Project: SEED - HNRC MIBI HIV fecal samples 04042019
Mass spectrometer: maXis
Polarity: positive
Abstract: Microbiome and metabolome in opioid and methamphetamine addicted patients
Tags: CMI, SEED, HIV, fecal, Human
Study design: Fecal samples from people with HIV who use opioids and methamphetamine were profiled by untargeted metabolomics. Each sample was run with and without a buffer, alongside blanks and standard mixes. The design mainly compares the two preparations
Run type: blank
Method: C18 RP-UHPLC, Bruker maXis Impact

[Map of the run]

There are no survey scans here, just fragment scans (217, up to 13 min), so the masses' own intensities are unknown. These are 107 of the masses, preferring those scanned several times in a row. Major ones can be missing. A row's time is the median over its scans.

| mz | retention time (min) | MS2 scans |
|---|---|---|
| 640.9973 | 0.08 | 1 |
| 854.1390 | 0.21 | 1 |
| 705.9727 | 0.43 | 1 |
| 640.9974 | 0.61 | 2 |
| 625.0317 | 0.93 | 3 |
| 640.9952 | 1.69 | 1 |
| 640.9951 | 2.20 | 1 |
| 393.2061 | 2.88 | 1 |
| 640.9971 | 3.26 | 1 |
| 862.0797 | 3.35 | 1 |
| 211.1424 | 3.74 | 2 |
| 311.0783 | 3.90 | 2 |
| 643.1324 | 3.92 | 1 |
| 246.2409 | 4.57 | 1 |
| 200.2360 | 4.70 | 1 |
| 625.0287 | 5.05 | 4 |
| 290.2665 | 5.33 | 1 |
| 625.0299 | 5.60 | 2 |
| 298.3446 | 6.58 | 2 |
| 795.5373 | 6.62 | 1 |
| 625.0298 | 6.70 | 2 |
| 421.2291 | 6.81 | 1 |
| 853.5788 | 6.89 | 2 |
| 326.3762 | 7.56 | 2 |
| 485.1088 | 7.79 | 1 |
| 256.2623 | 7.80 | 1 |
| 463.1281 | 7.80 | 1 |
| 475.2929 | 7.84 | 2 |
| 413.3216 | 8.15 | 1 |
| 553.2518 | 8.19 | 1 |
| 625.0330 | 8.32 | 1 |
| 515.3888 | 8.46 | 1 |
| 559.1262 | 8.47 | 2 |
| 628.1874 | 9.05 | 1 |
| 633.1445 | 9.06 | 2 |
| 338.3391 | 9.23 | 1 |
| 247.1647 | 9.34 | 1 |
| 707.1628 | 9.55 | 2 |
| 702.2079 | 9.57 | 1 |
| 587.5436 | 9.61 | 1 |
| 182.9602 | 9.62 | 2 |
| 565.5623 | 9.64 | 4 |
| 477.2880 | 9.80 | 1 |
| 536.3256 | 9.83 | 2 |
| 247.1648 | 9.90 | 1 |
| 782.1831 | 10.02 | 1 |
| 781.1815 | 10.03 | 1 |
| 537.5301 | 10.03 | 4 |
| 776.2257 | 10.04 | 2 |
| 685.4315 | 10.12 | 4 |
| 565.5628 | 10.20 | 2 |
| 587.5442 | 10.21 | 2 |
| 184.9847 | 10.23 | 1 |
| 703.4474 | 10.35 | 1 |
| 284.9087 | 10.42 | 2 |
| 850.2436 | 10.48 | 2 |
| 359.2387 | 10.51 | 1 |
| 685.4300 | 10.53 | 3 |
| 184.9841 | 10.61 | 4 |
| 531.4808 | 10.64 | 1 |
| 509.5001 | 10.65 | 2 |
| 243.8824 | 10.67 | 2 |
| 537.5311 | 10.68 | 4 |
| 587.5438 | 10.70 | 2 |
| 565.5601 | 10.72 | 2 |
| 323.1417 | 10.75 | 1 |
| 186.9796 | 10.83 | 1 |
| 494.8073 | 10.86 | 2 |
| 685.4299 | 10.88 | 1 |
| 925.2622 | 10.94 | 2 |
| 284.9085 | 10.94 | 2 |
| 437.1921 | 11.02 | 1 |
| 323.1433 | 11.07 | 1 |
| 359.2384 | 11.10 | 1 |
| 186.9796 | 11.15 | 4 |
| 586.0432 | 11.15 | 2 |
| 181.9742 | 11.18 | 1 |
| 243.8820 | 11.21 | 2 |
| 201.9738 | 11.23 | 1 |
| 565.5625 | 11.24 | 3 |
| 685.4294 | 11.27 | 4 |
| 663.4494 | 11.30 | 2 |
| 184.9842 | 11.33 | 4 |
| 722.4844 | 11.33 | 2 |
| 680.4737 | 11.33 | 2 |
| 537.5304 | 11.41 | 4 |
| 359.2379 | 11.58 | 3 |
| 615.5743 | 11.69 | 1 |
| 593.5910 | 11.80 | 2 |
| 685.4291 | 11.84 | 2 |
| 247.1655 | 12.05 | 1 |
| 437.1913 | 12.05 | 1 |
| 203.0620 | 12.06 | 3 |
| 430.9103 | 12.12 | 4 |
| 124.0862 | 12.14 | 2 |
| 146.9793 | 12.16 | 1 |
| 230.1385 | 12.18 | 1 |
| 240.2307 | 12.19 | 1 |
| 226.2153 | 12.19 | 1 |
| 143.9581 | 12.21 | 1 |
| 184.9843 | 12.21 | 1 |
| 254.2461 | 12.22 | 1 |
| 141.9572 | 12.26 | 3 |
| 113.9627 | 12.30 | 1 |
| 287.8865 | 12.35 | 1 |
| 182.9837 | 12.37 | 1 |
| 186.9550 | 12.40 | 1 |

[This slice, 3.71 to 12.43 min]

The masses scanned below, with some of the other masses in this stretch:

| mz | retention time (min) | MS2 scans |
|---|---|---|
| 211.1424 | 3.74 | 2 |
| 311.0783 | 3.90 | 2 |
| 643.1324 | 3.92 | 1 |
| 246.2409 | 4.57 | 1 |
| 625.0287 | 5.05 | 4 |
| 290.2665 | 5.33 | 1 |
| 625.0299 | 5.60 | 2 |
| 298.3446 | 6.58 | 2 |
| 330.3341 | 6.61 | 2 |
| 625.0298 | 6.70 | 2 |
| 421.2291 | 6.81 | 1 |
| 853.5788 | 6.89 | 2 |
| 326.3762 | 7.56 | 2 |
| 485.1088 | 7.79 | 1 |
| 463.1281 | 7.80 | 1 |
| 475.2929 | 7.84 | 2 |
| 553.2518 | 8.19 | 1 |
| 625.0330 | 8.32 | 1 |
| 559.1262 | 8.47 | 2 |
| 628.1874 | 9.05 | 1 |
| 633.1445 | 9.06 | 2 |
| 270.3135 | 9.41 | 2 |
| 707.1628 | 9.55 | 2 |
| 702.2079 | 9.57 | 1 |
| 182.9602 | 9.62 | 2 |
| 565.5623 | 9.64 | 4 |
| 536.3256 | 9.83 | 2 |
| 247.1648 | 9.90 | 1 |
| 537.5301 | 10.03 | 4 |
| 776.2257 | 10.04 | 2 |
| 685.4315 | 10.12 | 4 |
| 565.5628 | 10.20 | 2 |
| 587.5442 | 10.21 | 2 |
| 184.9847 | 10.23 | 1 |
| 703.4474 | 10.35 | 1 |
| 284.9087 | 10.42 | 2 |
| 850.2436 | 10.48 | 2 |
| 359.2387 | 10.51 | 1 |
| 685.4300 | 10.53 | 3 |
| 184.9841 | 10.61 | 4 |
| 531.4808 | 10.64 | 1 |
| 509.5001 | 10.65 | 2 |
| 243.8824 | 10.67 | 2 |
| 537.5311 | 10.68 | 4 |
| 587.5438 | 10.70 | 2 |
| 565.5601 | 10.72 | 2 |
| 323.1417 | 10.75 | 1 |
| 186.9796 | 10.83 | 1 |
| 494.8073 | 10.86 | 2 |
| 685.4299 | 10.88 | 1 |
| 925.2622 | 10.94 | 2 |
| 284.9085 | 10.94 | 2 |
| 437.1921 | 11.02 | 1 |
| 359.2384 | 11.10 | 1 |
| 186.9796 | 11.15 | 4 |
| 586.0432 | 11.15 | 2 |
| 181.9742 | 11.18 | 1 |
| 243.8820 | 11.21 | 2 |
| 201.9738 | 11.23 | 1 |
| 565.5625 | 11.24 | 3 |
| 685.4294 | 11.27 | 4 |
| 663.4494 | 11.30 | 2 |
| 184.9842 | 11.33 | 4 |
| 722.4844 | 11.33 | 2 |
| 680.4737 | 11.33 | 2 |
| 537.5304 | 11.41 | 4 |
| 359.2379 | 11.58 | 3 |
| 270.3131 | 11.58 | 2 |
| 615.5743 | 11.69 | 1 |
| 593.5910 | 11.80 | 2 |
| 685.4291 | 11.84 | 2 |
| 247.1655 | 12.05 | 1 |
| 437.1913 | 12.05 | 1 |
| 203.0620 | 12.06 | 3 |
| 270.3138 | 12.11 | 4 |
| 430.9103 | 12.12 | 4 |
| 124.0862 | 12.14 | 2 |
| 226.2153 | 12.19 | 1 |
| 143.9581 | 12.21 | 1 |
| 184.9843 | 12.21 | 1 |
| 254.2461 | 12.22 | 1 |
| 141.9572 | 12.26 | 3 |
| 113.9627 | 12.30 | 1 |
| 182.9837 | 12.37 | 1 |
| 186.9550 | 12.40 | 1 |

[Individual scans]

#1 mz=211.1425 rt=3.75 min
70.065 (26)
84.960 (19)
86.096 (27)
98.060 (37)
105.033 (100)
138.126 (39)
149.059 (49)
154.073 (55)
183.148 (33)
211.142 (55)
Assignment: Tentative composition C11H19N2O2+. Estimated probability 0.75.
Peaks:
70.065 C4H8N+ loss of C7H11NO2
86.096 C5H12N+ loss of C6H7NO2
98.060 C5H8NO+ loss of C6H11NO
105.033 C7H5O+
183.148 C10H19N2O+ loss of CO
211.142 C11H19N2O2+ precursor

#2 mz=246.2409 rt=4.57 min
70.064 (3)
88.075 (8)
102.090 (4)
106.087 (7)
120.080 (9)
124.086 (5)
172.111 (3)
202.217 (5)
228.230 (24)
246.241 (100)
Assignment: The ion is C14H32NO2+.

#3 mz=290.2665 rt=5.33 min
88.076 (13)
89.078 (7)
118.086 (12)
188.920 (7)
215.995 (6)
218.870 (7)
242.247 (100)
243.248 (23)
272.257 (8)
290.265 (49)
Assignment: C16H36NO3+; most likely C16H35NO3 as [M+H]+. No structure assigned. Estimated probability 0.80. Likely class: Organonitrogen compounds.
Structure candidates for C16H35NO3 [M+H]+, most likely first:
N,N-bis(2-hydroxyethyl)dodecan-1-amine oxide, CCCCCCCCCCCC[N+]([O-])(CCO)CCO, p=0.46
not listed, p=0.54
Peaks:
88.076 C4H10NO+
118.086 C5H12NO2+ loss of C11H24O
242.247 C15H32NO+ loss of CH4O2
272.257 C16H34NO2+ loss of H2O
290.265 C16H36NO3+ precursor

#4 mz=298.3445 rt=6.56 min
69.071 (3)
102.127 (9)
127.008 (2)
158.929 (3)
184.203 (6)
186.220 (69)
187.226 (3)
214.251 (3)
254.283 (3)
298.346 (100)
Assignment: The ion is C20H44N+. Estimated probability 0.94. Likely class: Organonitrogen compounds. This scan alone may not settle the call.
Peaks:
102.127 C6H16N+ loss of C14H28
186.220 C12H28N+ loss of C8H16
214.251 C14H32N+ loss of C6H12
254.283 C17H36N+ loss of C3H8
298.346 C20H44N+ precursor

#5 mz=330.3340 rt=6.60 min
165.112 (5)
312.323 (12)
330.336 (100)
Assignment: The ion is C20H44NO2+. This scan alone may not settle the call.

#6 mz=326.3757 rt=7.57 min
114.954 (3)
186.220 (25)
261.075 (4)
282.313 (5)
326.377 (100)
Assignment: Tentatively Didecyl-dimethylammonium, CCCCCCCCCC[N+](C)(C)CCCCCCCCCC or a related isomer (C22H48N, [M]+). Estimated probability 0.63.
Peaks:
186.220 C12H28N+ loss of C10H20
326.377 C22H48N+ precursor

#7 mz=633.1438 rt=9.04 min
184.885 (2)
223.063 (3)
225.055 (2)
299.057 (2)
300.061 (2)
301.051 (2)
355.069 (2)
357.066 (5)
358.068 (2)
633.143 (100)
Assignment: Tentative composition C27H30NaO16+. Estimated probability 0.57.
Peaks:
225.055 C14H9O3+
633.143 C27H30NaO16+ precursor

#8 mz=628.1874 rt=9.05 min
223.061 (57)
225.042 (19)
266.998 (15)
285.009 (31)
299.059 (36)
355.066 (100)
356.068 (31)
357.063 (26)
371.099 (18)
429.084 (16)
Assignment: Likely siloxane background ion. Estimated probability 0.95.

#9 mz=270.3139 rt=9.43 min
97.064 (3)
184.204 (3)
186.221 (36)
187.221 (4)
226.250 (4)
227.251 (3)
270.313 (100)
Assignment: The ion is C18H40N+. This scan alone may not settle the call. Estimated probability 0.94.
Peaks:
186.221 C12H28N+ loss of C6H12
270.313 C18H40N+ precursor

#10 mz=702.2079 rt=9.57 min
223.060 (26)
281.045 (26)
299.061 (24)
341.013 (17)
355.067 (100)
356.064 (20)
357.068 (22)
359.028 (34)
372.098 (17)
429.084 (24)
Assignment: Likely siloxane background ion. Estimated probability 0.95.

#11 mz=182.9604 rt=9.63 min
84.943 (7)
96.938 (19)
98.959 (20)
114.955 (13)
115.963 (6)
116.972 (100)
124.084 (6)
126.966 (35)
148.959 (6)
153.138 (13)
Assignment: Likely inorganic or metal-containing ion. Estimated probability 0.80.

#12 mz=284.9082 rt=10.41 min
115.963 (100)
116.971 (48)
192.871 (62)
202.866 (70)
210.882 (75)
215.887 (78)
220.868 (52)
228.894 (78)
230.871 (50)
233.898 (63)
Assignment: Likely inorganic or metal-containing ion. Estimated probability 0.80.

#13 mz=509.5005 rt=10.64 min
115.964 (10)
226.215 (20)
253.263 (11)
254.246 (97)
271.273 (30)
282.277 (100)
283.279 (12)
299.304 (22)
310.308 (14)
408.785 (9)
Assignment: Tentatively N-[2-(tetradecanoylamino)ethyl]hexadecanamide, CCCCCCCCCCCCCCCC(=O)NCCNC(=O)CCCCCCCCCCCCC or a related isomer (C32H64N2O2, [M+H]+). Estimated probability 0.70.
Peaks:
226.215 C14H28NO+
253.263 C16H33N2+
254.246 C16H32NO+
271.273 C16H35N2O+
282.277 C18H36NO+
299.304 C18H39N2O+
310.308 C20H40NO+ loss of C12H25NO

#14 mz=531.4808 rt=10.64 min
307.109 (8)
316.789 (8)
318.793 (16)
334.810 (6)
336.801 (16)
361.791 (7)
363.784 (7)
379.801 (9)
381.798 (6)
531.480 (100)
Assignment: Appears at about the same time as scan 13, and together they fit one molecule, C32H64N2O2, as [M+H]+ there and [M+Na]+ here. The ion is then C32H64N2NaO2+.

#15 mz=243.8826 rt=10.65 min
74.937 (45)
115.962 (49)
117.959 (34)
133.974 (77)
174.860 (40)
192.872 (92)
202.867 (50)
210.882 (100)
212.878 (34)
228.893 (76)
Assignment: Likely inorganic or metal-containing ion. Estimated probability 0.80.

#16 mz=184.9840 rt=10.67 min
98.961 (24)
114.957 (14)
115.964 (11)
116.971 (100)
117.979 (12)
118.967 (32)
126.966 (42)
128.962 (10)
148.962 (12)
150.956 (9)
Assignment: Likely inorganic or metal-containing ion. Estimated probability 0.80.

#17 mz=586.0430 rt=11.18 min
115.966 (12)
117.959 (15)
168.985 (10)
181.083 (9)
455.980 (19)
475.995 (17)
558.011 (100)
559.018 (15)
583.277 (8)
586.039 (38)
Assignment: Losses from the precursor: C2H4 to 558.011. Ranked ion formulas (unconfirmed): C15H23N3NaO16P2+, score 0.17.

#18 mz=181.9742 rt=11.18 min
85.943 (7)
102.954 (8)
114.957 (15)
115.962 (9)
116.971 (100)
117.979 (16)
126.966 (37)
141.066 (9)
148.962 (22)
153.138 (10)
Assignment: Likely inorganic or metal-containing ion. Estimated probability 0.80.

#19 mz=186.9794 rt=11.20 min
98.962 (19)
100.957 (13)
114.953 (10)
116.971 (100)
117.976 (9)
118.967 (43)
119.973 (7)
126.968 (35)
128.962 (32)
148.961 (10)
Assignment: Likely inorganic or metal-containing ion. Estimated probability 0.80.

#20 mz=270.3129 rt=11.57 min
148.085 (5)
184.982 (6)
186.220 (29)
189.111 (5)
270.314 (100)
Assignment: The ion is C18H40N+. This scan alone may not settle the call.

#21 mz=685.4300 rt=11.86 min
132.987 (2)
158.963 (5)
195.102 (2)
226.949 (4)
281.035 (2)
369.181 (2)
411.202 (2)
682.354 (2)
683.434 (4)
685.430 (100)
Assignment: Tentative composition C42H63NaO4P+. Another ion of the same compound would help confirm this.

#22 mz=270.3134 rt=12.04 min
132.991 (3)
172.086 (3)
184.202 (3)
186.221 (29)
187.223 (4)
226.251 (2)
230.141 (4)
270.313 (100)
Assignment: The ion is C18H40N+. Estimated probability 0.92. Likely class: Organonitrogen compounds. This scan alone may not settle the call.
Peaks:
186.221 C12H28N+ loss of C6H12
226.251 C15H32N+ loss of C3H8
270.313 C18H40N+ precursor

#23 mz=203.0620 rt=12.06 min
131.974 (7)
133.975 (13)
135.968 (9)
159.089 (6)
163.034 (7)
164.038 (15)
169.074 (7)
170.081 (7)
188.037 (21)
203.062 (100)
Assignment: Tentative composition C11H11N2S+. This scan alone may not settle the call.

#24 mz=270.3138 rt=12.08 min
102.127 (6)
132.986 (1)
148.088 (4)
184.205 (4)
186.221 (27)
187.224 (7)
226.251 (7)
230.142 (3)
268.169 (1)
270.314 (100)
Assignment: Tentative composition C18H40N+. Estimated probability 0.80.
Peaks:
102.127 C6H16N+ loss of C12H24
184.205 C12H26N+ loss of C6H14
186.221 C12H28N+ loss of C6H12
226.251 C15H32N+ loss of C3H8
270.314 C18H40N+ precursor

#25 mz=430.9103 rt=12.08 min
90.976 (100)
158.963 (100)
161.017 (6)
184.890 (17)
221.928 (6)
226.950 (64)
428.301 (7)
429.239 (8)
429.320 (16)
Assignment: Likely salt cluster ion. Estimated probability 0.84.

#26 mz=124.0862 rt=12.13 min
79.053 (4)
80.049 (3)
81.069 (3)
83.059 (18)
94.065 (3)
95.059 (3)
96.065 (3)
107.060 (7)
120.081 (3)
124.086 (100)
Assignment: The ion is C6H10N3+. Possibly formed in the source.

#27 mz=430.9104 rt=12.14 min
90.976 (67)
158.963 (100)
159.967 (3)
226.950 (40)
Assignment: Likely salt cluster ion. Estimated probability 0.80.

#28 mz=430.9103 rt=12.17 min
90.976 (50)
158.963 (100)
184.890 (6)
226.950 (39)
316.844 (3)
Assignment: Likely salt cluster ion. Estimated probability 0.80.

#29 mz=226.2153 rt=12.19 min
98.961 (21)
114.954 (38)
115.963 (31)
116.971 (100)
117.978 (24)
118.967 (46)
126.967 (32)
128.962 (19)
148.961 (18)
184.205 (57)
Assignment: Losses from the precursor: C2H2O to 184.205.

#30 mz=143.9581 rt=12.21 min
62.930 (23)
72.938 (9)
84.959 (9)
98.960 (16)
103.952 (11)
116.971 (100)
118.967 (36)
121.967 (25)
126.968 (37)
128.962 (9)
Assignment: Likely inorganic or metal-containing ion. Estimated probability 0.80.

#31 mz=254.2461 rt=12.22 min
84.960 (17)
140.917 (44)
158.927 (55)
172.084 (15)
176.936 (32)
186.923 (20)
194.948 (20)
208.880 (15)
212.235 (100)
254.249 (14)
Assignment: Tentative composition C16H32NO+. This scan alone may not settle the call. Much of the strong signal is not assigned to this ion.

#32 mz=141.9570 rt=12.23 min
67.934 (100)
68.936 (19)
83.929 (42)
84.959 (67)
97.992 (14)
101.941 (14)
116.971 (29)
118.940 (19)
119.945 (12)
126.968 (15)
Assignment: Likely inorganic or metal-containing ion. Estimated probability 0.80.

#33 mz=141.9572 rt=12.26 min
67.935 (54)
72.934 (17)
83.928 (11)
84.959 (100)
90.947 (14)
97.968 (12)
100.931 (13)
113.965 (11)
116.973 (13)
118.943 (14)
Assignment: Likely inorganic or metal-containing ion. Estimated probability 0.80.

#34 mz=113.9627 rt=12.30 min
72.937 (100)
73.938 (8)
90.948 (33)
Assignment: Reads as iron adduct ion (FeC2H4NO+). Estimated probability 0.97.

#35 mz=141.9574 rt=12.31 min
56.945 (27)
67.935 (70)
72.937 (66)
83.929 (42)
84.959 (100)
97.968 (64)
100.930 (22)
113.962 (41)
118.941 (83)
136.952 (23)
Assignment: Likely inorganic or metal-containing ion. Estimated probability 0.80.

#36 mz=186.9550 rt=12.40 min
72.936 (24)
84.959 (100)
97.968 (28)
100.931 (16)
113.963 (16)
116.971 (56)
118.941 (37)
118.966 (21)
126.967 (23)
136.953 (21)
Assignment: Likely inorganic or metal-containing ion. Estimated probability 0.80.

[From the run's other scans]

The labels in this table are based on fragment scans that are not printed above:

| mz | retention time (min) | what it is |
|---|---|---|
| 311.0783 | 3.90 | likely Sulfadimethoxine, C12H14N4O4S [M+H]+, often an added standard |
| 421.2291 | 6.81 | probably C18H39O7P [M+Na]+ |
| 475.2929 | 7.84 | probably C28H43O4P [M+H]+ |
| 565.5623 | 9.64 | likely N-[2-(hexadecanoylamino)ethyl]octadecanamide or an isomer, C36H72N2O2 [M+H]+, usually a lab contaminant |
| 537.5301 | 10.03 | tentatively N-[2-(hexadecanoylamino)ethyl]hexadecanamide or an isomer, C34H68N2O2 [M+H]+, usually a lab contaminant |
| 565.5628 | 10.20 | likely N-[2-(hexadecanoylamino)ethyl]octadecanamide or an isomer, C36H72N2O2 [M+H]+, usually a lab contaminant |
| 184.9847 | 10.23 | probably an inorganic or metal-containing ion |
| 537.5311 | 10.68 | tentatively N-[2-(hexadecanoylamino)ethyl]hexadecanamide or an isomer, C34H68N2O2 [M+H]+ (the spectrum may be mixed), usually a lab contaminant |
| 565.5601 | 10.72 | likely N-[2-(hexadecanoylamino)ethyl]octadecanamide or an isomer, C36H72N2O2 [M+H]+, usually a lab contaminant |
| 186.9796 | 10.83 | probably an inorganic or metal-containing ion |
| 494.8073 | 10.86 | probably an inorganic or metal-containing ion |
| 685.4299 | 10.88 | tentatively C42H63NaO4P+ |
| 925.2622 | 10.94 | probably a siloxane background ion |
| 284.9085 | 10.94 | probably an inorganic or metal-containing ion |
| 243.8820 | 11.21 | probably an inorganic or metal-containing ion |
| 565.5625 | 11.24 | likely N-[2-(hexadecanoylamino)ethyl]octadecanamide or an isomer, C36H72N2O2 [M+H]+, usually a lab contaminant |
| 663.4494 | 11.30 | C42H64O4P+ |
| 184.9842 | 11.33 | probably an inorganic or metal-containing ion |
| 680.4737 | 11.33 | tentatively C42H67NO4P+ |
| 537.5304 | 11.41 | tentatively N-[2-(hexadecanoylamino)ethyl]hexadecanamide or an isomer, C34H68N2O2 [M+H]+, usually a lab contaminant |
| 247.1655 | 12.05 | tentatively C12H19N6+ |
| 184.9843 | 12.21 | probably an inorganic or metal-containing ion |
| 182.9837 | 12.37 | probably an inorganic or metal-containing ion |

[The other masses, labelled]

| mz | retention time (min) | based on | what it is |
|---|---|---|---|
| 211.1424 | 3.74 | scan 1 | tentatively C11H19N2O2+ |
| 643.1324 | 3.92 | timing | probably [2M+Na]+ of the molecule that gives 311.0783 (likely Sulfadimethoxine), often an added standard |
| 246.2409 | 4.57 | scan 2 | probably C14H32NO2+ |
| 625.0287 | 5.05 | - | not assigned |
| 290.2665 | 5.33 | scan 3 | probably C16H35NO3 [M+H]+ |
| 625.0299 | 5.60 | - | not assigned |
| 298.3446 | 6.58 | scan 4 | probably C20H44N+ |
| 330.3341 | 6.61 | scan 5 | probably C20H44NO2+ |
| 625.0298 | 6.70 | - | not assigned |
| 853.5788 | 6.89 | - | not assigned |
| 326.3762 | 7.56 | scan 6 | tentatively Didecyl-dimethylammonium or an isomer, C22H48N [M]+, usually a lab contaminant |
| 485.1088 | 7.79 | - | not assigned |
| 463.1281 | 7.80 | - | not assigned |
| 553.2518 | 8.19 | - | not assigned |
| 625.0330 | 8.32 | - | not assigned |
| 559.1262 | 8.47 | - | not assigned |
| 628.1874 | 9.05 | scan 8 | probably a siloxane background ion |
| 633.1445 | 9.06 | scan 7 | tentatively C27H30NaO16+ |
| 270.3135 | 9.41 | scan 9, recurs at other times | probably C18H40N+ (perhaps background, or a peak's tail) |
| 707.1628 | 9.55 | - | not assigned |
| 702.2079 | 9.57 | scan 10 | probably a siloxane background ion |
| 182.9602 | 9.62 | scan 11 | probably an inorganic or metal-containing ion |
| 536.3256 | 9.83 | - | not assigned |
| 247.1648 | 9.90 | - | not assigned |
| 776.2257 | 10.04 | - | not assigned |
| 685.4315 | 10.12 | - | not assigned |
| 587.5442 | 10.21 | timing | probably [M+Na]+ of the molecule that gives 565.5628 (likely N-[2-(hexadecanoylamino)ethyl]octadecanamide or an isomer), usually a lab contaminant |
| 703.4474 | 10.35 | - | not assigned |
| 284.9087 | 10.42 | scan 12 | probably an inorganic or metal-containing ion |
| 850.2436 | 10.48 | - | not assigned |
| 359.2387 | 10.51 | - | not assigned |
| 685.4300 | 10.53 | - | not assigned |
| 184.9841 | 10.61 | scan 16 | probably an inorganic or metal-containing ion |
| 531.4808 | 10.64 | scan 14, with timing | probably [M+Na]+ of the molecule that gives 509.5001 (C32H64N2O2), usually a lab contaminant |
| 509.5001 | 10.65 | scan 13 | tentatively N-[2-(tetradecanoylamino)ethyl]hexadecanamide or an isomer, C32H64N2O2 [M+H]+, usually a lab contaminant |
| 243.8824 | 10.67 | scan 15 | probably an inorganic or metal-containing ion |
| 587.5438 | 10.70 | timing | probably [M+Na]+ of the molecule that gives 565.5601 (likely N-[2-(hexadecanoylamino)ethyl]octadecanamide or an isomer), usually a lab contaminant |
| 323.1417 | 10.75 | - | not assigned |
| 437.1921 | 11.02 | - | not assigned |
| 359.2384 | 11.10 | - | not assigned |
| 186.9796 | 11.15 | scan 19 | probably an inorganic or metal-containing ion |
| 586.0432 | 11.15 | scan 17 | not assigned |
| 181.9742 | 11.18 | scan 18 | probably an inorganic or metal-containing ion |
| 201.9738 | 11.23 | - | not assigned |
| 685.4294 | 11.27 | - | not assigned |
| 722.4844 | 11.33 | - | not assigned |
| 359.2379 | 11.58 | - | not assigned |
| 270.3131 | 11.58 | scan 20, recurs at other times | probably C18H40N+ (perhaps background, or a peak's tail) |
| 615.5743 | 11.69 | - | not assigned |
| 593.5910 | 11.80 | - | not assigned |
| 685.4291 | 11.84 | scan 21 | tentatively C42H63NaO4P+ |
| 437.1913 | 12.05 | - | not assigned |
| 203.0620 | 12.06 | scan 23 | tentatively C11H11N2S+ |
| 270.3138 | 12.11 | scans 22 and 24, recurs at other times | probably C18H40N+ (perhaps background, or a peak's tail) |
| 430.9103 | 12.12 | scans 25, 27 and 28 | probably a salt cluster ion |
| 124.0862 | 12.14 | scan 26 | probably C6H10N3+ |
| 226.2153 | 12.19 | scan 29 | not assigned |
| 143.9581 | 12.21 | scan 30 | probably an inorganic or metal-containing ion |
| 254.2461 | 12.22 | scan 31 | tentatively C16H32NO+ (the spectrum may be mixed) |
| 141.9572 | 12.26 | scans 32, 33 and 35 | probably an inorganic or metal-containing ion |
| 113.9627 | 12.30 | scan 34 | probably an iron adduct ion |
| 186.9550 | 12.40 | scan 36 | probably an inorganic or metal-containing ion |

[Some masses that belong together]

- At 3.90 min, 2 masses probably come from one molecule, likely Sulfadimethoxine (C12H14N4O4S), often an added standard: 311.0783 [M+H]+ and 643.1324 [2M+Na]+.
- At 10.20 min, 2 masses probably come from one molecule, likely N-[2-(hexadecanoylamino)ethyl]octadecanamide or an isomer (C36H72N2O2), usually a lab contaminant: 565.5628 [M+H]+ and 587.5442 [M+Na]+.
- At 10.65 min, 2 masses probably come from one molecule, tentatively N-[2-(tetradecanoylamino)ethyl]hexadecanamide or an isomer (C32H64N2O2), usually a lab contaminant: 509.5001 [M+H]+ and 531.4808 [M+Na]+.
- At 10.72 min, 2 masses probably come from one molecule, likely N-[2-(hexadecanoylamino)ethyl]octadecanamide or an isomer (C36H72N2O2), usually a lab contaminant: 565.5601 [M+H]+ and 587.5438 [M+Na]+.